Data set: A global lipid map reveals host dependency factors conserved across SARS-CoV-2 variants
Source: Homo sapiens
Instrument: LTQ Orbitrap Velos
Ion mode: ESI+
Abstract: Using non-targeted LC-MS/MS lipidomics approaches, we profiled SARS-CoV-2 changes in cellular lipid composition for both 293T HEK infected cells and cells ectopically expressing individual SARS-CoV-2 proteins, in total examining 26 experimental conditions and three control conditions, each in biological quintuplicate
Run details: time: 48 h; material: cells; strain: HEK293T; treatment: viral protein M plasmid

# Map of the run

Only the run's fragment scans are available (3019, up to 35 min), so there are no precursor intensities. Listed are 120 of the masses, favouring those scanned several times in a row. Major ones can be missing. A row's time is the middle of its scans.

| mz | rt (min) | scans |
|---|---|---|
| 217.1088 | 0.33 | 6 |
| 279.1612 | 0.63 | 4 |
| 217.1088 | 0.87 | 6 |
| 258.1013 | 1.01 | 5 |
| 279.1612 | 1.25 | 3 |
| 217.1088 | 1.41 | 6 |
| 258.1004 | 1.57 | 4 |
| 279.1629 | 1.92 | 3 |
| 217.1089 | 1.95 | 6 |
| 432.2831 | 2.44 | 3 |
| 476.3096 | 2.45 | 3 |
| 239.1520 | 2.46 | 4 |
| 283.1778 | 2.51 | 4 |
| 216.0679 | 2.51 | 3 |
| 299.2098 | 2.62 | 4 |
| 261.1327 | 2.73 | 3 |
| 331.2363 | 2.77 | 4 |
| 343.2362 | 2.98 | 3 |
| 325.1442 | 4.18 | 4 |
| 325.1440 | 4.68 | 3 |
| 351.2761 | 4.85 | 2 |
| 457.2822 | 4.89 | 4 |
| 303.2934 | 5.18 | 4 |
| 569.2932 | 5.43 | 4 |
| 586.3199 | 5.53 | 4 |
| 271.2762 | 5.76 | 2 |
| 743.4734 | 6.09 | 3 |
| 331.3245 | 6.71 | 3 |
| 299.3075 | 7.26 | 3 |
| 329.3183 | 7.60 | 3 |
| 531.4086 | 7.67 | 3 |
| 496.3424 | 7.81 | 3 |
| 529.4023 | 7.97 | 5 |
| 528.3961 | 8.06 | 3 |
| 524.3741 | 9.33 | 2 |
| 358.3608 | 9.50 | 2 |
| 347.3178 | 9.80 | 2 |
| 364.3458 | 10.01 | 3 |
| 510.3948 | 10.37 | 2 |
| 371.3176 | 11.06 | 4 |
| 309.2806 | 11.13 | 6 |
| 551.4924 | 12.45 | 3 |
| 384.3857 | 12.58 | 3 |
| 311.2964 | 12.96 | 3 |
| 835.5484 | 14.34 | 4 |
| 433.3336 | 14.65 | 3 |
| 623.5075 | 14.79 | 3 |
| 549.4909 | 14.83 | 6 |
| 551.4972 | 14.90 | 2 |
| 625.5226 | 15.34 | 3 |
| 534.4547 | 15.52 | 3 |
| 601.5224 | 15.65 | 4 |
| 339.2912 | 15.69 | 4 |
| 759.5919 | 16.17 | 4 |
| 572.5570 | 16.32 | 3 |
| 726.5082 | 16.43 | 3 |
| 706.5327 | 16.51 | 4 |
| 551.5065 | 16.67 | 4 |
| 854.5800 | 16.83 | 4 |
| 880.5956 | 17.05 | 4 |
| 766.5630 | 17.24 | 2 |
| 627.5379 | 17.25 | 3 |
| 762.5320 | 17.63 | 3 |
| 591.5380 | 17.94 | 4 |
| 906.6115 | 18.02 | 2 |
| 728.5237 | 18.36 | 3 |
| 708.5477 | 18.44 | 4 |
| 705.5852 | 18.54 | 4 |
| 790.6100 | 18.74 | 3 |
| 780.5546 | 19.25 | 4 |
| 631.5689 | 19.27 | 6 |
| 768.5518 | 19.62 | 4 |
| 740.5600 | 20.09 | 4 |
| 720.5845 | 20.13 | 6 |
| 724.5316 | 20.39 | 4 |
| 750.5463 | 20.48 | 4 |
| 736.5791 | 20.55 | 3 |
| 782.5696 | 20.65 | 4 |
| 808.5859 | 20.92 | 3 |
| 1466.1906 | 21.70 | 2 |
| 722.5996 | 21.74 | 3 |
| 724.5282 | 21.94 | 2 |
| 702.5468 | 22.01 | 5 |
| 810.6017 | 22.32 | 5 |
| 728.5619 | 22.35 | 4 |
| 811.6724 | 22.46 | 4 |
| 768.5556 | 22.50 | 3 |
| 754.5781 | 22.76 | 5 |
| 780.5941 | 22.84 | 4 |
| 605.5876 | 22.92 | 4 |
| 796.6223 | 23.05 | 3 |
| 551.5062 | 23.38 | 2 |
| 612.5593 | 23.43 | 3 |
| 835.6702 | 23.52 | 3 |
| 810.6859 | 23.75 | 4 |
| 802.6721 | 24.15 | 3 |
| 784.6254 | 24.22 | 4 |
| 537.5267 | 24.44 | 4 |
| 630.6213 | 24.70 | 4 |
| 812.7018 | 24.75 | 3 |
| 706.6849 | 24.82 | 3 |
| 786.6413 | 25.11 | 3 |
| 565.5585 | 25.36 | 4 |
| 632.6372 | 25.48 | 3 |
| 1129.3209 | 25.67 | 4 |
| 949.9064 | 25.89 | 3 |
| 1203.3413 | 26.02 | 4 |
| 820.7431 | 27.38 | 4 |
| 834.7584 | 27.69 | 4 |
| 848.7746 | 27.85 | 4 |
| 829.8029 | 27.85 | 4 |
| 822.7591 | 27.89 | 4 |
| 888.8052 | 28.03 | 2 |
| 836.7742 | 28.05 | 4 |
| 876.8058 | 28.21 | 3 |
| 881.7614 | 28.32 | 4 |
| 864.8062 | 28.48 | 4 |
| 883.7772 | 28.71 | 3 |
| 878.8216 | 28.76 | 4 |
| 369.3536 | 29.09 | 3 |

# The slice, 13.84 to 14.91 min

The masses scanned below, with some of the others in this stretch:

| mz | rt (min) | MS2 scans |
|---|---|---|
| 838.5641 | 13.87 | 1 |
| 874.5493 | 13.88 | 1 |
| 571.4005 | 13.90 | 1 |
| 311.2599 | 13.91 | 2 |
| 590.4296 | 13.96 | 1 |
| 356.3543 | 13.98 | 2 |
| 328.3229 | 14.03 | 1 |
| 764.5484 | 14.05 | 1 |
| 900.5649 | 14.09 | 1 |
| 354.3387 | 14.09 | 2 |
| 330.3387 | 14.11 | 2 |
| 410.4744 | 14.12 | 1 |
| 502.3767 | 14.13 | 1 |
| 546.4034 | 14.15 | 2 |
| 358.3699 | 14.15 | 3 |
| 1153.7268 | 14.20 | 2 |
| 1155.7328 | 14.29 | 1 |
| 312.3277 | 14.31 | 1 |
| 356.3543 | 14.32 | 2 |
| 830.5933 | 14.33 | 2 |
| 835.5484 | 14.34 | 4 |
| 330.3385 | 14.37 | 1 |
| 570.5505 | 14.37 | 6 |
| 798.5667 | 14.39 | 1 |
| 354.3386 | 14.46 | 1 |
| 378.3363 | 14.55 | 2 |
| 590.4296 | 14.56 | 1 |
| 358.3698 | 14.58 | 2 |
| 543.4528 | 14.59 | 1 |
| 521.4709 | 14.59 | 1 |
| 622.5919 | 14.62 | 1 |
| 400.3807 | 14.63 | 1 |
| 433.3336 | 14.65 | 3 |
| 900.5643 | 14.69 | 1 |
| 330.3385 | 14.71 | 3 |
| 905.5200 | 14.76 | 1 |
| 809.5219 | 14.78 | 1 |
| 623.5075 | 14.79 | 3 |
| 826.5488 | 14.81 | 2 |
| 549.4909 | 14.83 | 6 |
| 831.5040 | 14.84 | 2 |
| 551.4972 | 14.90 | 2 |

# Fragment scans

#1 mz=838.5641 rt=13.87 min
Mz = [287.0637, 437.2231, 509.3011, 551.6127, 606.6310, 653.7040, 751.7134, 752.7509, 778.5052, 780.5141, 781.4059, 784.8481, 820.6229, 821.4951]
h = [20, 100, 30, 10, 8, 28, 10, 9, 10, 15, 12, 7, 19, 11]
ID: Best ion formula, uncertain: C46H81NO10P+. Class: Glycerophospholipids.
Annotated peaks: 437.2231 = C26H31NO5+•; 778.5052 = C43H73NO9P+ loss of C3H8O

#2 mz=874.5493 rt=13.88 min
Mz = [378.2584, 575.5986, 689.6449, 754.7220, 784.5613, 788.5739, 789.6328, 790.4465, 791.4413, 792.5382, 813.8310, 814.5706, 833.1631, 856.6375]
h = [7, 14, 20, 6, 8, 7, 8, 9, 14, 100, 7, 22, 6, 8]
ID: Best ion formula, uncertain: C45H81NO13P+. This ion alone may not settle the call.

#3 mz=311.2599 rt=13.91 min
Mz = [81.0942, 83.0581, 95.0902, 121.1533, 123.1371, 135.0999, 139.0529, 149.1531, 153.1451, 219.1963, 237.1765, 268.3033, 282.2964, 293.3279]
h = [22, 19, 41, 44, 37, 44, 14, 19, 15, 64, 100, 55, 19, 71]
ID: Ion formula C19H35O3+; adduct and structure open. This scan alone may not settle the call. Much of the strong signal is not assigned to this ion.

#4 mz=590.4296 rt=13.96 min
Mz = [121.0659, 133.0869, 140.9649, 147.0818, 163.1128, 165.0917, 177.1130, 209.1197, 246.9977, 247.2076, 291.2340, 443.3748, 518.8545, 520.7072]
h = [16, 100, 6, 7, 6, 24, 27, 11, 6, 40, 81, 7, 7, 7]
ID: [M+NH4]+ of C31H56O9; a weak lead is CCCCCCCCCc1ccc(OCCOCCOCCOCCOCCOCCOCCOCCO)cc1 or something close to it.
Annotated peaks: 121.0659 = C8H9O+; 147.0818 = C10H11O+; 163.1128 = C11H15O+; 165.0917 = C10H13O2+; 247.2076 = C17H27O+; 291.2340 = C19H31O2+; 443.3748 = C26H51O5+
Ranked candidates for C31H56O9 [M+NH4]+: CCCCCCCCCc1ccc(OCCOCCOCCOCCOCCOCCOCCOCCO)cc1 (34%); CCC(C)CCC(CC)c1ccc(OCCOCCOCCOCCOCCOCCOCCOCCO)cc1 (4%); CCCCCCC(C)(C)c1ccc(OCCOCCOCCOCCOCCOCCOCCOCCO)cc1 (4%); CCCCC(CCCC)c1ccc(OCCOCCOCCOCCOCCOCCOCCOCCO)cc1 (3%); other (55%)

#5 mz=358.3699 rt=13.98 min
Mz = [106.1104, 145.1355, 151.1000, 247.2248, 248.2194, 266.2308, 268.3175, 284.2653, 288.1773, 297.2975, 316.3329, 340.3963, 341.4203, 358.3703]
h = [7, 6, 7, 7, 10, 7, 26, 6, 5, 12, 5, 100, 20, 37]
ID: Best ion formula, uncertain: C22H48NO2+. This scan alone may not settle the call.

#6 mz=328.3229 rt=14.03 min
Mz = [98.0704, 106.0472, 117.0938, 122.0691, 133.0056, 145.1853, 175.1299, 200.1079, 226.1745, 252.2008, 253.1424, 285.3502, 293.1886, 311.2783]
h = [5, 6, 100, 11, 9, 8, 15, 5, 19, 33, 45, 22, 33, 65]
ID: Best ion formula, uncertain: C20H42NO2+. Much of the strong signal is not assigned to this ion.

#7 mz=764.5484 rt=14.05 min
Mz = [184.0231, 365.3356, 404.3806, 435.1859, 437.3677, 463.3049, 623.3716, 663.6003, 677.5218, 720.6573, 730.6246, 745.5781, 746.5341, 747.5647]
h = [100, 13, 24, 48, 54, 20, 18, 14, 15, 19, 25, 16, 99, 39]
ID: Best ion formula, uncertain: C40H79NO10P+. This scan alone may not settle the call.

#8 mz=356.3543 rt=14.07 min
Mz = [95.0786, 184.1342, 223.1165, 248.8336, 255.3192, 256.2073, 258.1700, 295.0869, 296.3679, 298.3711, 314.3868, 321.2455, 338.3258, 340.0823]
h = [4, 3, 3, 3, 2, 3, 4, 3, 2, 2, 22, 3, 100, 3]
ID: Best ion formula, uncertain: C22H46NO2+. Much of the strong signal is not assigned to this ion.

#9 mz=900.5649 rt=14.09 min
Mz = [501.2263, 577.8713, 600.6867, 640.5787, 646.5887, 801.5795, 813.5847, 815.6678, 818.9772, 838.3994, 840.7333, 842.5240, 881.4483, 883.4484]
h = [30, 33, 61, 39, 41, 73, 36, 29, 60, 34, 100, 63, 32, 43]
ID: Best ion formula, uncertain: C47H83NO13P+. This ion alone may not settle the call. Much of the strong signal is not assigned to this ion.

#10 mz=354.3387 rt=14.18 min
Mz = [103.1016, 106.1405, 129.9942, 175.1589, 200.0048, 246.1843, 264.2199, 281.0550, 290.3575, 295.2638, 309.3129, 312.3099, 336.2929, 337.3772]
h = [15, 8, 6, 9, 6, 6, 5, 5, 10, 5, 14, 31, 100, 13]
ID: Best ion formula, uncertain: C22H44NO2+. This scan alone may not settle the call. Much of the strong signal is not assigned to this ion.

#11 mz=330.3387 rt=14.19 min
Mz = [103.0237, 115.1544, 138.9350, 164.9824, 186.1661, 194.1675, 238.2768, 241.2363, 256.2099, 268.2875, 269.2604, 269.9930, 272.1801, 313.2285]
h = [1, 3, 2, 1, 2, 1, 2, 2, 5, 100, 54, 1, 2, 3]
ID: Best ion formula, uncertain: C20H44NO2+. Much of the strong signal is not assigned to this ion.

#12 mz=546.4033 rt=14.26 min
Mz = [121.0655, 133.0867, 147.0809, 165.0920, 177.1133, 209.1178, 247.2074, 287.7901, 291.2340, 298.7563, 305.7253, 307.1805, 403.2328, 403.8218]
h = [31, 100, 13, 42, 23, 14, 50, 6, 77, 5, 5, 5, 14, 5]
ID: [M+NH4]+ of C29H52O8; a weak lead is CCCCCCCCCc1ccc(OCCOCCOCCOCCOCCOCCOCCO)cc1 or something close to it.
Annotated peaks: 121.0655 = C8H9O+; 147.0809 = C10H11O+; 165.0920 = C10H13O2+; 209.1178 = C12H17O3+; 247.2074 = C17H27O+; 291.2340 = C19H31O2+
Ranked candidates for C29H52O8 [M+NH4]+: CCCCCCCCCc1ccc(OCCOCCOCCOCCOCCOCCOCCO)cc1 (21%); CCCCCCC(C)(C)c1ccc(OCCOCCOCCOCCOCCOCCOCCO)cc1 (17%); other (62%)

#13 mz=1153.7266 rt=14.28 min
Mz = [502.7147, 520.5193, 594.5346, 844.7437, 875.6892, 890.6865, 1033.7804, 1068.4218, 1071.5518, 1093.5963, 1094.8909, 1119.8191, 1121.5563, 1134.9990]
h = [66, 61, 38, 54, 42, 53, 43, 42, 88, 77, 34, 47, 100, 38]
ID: Best ion formula, uncertain: C57H105N2O21+. Much of the strong signal is not assigned to this ion.

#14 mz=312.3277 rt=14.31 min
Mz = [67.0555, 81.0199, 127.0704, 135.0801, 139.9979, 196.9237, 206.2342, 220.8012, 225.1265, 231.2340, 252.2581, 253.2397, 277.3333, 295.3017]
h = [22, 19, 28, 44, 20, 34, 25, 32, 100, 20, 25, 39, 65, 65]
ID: Best ion formula, uncertain: C20H42NO+. Much of the strong signal is not assigned to this ion.

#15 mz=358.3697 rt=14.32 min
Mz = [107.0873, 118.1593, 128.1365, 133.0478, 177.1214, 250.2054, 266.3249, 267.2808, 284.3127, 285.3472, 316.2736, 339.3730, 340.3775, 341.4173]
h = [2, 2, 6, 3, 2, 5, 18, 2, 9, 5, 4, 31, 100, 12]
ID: Best ion formula, uncertain: C22H48NO2+. Much of the strong signal is not assigned to this ion.

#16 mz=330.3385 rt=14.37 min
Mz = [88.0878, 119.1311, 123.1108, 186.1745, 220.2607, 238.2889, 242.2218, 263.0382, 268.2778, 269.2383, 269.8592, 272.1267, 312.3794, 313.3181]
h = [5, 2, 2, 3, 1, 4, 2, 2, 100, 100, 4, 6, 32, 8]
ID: Best ion formula, uncertain: C20H44NO2+. This scan alone may not settle the call. Much of the strong signal is not assigned to this ion.

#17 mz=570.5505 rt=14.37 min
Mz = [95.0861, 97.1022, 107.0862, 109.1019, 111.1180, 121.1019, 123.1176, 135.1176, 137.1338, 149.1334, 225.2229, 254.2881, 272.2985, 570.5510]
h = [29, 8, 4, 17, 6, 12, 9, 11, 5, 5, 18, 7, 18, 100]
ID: Low-mass fragments fit 149.1334 C11H17+, 137.1338 C10H17+, 135.1176 C10H15+, 123.1176 C9H15+, 121.1019 C9H13+, 111.1180 C8H15+, 109.1019 C8H13+, 107.0862 C8H11+, 97.1022 C7H13+, 95.0861 C7H11+. No formula scored well. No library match.

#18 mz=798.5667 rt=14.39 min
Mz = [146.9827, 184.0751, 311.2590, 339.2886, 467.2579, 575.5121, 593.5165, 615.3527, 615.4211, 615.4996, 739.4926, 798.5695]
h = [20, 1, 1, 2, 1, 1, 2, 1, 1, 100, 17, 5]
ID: Ion C42H82NNaO9P+, likely [M+Na]+ of C42H82NO9P; structure open.
Annotated peaks: 146.9827 = C2H5NaO4P+; 739.4926 = C39H73NaO9P+ loss of C3H9N; 798.5695 = precursor

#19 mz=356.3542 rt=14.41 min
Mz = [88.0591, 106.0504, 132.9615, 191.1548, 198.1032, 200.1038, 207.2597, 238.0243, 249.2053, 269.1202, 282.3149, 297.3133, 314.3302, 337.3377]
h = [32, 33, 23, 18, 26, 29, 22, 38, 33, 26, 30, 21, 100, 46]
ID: Best ion formula, uncertain: C22H46NO2+.

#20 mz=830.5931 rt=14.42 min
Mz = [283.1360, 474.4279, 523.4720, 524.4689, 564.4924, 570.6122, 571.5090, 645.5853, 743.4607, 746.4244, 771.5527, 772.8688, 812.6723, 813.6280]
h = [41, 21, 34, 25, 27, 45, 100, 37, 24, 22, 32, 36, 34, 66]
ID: phosphatidylserine; PS 39:2; C45H84NO10P; [M+H]+.
Annotated peaks: 524.4689 = C32H62NO4+; 645.5853 = C42H77O4+

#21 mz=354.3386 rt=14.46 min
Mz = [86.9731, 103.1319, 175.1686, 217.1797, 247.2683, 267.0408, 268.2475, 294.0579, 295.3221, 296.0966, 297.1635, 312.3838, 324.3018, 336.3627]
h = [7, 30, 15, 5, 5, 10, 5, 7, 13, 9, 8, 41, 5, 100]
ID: Best ion formula, uncertain: C22H44NO2+. Much of the strong signal is not assigned to this ion.

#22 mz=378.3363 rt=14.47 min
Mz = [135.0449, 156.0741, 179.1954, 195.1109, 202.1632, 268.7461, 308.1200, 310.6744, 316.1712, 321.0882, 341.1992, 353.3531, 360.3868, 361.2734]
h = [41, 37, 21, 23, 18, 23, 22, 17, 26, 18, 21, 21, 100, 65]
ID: Best ion formula, uncertain: C22H45NNaO2+. This ion alone may not settle the call. Much of the strong signal is not assigned to this ion.

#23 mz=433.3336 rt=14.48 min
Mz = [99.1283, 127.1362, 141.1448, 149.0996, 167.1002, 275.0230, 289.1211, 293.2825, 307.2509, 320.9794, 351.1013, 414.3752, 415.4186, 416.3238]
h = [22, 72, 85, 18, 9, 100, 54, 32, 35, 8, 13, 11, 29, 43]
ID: Best ion formula, uncertain: C27H45O4+. This scan alone may not settle the call. Much of the strong signal is not assigned to this ion.

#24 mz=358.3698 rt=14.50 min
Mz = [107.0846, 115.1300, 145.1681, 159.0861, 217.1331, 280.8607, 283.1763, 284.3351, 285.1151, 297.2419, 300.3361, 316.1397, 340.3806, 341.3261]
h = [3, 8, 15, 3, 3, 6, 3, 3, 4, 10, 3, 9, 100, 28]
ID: Best ion formula, uncertain: C22H48NO2+.

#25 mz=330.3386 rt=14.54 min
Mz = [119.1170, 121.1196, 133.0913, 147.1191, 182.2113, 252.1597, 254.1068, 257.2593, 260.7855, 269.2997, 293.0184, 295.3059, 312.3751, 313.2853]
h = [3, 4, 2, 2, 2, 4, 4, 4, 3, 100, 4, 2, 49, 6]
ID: Best ion formula, uncertain: C20H44NO2+. Much of the strong signal is not assigned to this ion.

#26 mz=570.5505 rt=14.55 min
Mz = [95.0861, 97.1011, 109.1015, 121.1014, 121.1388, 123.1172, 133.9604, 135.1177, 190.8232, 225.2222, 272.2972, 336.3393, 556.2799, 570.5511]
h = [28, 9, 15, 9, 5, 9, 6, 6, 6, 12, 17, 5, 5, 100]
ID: Low-mass fragments fit 135.1177 C10H15+, 123.1172 C9H15+, 121.1014 C9H13+, 109.1015 C8H13+, 97.1011 C7H13+, 95.0861 C7H11+. No formula scored well. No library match.

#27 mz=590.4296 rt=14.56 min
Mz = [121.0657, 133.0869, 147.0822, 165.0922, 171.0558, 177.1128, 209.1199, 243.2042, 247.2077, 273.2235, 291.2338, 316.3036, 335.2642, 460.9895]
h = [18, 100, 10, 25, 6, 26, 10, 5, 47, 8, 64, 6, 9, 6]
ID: [M+NH4]+ of C31H56O9; a weak lead is CCCCCCCCCc1ccc(OCCOCCOCCOCCOCCOCCOCCOCCO)cc1 or something close to it.
Annotated peaks: 121.0657 = C8H9O+; 147.0822 = C10H11O+; 165.0922 = C10H13O2+; 247.2077 = C17H27O+; 273.2235 = C19H29O+; 291.2338 = C19H31O2+
Ranked candidates for C31H56O9 [M+NH4]+: CCCCCCCCCc1ccc(OCCOCCOCCOCCOCCOCCOCCOCCO)cc1 (33%); CCC(C)CCC(CC)c1ccc(OCCOCCOCCOCCOCCOCCOCCOCCO)cc1 (4%); CCCCCCC(C)(C)c1ccc(OCCOCCOCCOCCOCCOCCOCCOCCO)cc1 (4%); CCCCC(CCCC)c1ccc(OCCOCCOCCOCCOCCOCCOCCOCCO)cc1 (3%); other (56%)

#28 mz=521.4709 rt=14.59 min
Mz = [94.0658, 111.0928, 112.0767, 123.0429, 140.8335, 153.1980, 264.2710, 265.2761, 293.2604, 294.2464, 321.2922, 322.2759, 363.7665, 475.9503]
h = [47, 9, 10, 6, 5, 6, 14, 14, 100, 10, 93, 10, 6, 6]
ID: Ranked ion formulas (unconfirmed): C32H61N2O3+ 0.71. If right, neutral C32H60N2O3, [M+H]+. If C32H61N2O3+: peaks explained: 322.2759 C20H36NO2+, 321.2922 C20H37N2O+, 293.2604 C18H33N2O+, 264.2710 C18H34N+, 112.0767 C6H10NO+, 111.0928 C6H11N2+, 94.0658 C6H8N+. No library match.

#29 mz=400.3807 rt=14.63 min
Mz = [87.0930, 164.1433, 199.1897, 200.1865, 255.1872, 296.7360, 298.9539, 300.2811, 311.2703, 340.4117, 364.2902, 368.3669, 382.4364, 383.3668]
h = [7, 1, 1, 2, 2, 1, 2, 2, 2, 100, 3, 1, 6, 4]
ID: Best ion formula, uncertain: C24H50NO3+. Much of the strong signal is not assigned to this ion.

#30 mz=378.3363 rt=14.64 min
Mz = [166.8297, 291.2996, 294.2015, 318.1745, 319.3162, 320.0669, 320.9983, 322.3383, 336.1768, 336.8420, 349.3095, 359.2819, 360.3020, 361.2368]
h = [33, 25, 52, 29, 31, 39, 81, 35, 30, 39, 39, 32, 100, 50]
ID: Best ion formula, uncertain: C22H45NNaO2+. This ion alone may not settle the call. Much of the strong signal is not assigned to this ion.

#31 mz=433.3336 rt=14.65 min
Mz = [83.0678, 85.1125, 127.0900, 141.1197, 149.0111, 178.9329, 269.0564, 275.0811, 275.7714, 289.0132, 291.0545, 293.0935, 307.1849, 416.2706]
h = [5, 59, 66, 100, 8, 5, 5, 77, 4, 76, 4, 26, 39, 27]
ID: Best ion formula, uncertain: C27H45O4+. This scan alone may not settle the call. Much of the strong signal is not assigned to this ion.

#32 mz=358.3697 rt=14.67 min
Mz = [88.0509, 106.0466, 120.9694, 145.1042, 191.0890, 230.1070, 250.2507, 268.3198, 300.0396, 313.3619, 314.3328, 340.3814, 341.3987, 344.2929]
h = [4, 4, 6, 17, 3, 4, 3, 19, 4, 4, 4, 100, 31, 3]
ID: Best ion formula, uncertain: C22H48NO2+.

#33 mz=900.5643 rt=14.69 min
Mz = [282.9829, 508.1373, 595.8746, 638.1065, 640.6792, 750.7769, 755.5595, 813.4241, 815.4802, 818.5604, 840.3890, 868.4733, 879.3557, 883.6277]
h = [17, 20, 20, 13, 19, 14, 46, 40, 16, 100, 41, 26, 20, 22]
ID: Best ion formula, uncertain: C47H83NO13P+. This scan alone may not settle the call. Much of the strong signal is not assigned to this ion.

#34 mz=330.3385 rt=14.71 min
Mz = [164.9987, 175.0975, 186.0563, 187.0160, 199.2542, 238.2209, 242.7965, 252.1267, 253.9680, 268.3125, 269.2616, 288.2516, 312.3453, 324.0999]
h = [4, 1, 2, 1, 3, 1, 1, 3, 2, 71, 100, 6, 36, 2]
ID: Ion formula C20H44NO2+; adduct and structure open. Much of the strong signal is not assigned to this ion.

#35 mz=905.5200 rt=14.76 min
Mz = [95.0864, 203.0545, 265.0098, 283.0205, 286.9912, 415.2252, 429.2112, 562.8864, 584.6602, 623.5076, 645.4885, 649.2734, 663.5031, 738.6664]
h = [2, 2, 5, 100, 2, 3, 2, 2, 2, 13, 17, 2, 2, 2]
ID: [M+Na]+ of PI 38:6, C47H79O13P.
Annotated peaks: 265.0098 = C6H11NaO8P+; 283.0205 = C6H13NaO9P+; 623.5076 = C41H67O4+

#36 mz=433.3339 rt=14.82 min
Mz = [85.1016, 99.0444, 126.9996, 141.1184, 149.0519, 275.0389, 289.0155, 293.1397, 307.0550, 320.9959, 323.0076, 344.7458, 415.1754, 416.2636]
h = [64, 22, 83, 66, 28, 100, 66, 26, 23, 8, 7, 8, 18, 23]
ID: Best ion formula, uncertain: C27H45O4+. This scan alone may not settle the call. Much of the strong signal is not assigned to this ion.

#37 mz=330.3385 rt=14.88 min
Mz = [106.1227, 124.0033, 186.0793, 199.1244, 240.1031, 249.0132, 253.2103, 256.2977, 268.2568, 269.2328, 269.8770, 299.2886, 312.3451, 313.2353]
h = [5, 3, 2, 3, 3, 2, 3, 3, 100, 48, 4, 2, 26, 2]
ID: Ion formula C20H44NO2+; adduct and structure open. This scan alone may not settle the call. Much of the strong signal is not assigned to this ion.

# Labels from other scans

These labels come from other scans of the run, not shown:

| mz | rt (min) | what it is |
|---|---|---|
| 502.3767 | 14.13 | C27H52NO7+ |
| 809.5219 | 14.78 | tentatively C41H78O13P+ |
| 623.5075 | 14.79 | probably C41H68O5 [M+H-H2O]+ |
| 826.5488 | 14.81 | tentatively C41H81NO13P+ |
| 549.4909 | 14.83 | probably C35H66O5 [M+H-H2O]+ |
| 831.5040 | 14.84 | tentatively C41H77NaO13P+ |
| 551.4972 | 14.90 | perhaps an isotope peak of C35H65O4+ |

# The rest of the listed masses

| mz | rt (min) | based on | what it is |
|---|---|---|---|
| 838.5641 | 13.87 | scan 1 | tentatively C46H81NO10P+ |
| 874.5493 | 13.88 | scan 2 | tentatively C45H81NO13P+ |
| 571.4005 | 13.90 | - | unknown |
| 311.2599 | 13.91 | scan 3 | probably C19H35O3+ (the spectrum may be mixed) |
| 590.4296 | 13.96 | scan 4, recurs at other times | tentatively CCCCCCCCCc1ccc(OCCOCCOCCOCCOCCOCCOCCOCCO)cc1 or an isomer, C31H56O9 [M+NH4]+, usually a lab contaminant (perhaps background, or a peak's tail) |
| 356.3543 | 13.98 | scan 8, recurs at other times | tentatively C22H46NO2+ (the spectrum may be mixed) (perhaps background, or a peak's tail) |
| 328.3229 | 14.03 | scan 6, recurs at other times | tentatively C20H42NO2+ (the spectrum may be mixed) (perhaps background, or a peak's tail) |
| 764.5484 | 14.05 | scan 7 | tentatively C40H79NO10P+ |
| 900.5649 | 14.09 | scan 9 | tentatively C47H83NO13P+ (the spectrum may be mixed) |
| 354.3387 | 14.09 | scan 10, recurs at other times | tentatively C22H44NO2+ (the spectrum may be mixed) (perhaps background, or a peak's tail) |
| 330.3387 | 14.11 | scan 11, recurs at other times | tentatively C20H44NO2+ (the spectrum may be mixed) (perhaps background, or a peak's tail) |
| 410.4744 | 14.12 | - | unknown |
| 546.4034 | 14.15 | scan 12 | tentatively CCCCCCCCCc1ccc(OCCOCCOCCOCCOCCOCCOCCO)cc1 or an isomer, C29H52O8 [M+NH4]+, usually a lab contaminant |
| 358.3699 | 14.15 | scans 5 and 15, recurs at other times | tentatively C22H48NO2+ (perhaps background, or a peak's tail) |
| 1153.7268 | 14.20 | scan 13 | tentatively C57H105N2O21+ (the spectrum may be mixed) |
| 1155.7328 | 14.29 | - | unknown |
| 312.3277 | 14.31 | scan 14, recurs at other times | tentatively C20H42NO+ (the spectrum may be mixed) (perhaps background, or a peak's tail) |
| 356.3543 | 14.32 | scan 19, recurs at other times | tentatively C22H46NO2+ (perhaps background, or a peak's tail) |
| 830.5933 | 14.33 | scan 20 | PS 39:2, C45H84NO10P [M+H]+ |
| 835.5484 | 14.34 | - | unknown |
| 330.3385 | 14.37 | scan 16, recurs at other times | tentatively C20H44NO2+ (the spectrum may be mixed) (perhaps background, or a peak's tail) |
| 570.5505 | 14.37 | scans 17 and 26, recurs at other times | unknown (perhaps background, or a peak's tail) |
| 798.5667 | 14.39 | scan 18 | probably C42H82NO9P [M+Na]+ |
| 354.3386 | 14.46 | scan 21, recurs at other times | tentatively C22H44NO2+ (the spectrum may be mixed) (perhaps background, or a peak's tail) |
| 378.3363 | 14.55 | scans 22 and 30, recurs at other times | tentatively C22H45NNaO2+ (the spectrum may be mixed) (perhaps background, or a peak's tail) |
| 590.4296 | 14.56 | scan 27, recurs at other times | tentatively CCCCCCCCCc1ccc(OCCOCCOCCOCCOCCOCCOCCOCCO)cc1 or an isomer, C31H56O9 [M+NH4]+, usually a lab contaminant (perhaps background, or a peak's tail) |
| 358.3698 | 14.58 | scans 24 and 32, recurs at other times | tentatively C22H48NO2+ (perhaps background, or a peak's tail) |
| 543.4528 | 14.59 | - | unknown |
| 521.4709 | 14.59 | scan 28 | unknown |
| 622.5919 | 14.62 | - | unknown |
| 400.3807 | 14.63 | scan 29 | tentatively C24H50NO3+ (the spectrum may be mixed) |
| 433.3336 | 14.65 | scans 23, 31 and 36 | tentatively C27H45O4+ (the spectrum may be mixed) |
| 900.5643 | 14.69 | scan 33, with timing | probably [M+NH4]+ of the molecule that gives 905.5200 (PI 38:6) |
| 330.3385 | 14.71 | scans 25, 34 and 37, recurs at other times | tentatively C20H44NO2+ (the spectrum may be mixed) (perhaps background, or a peak's tail) |
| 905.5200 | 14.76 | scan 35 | PI 38:6, C47H79O13P [M+Na]+ |

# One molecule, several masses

- At 14.76 min, 2 masses probably come from one molecule, PI 38:6 (C47H79O13P): 905.5200 [M+Na]+ and 900.5643 [M+NH4]+.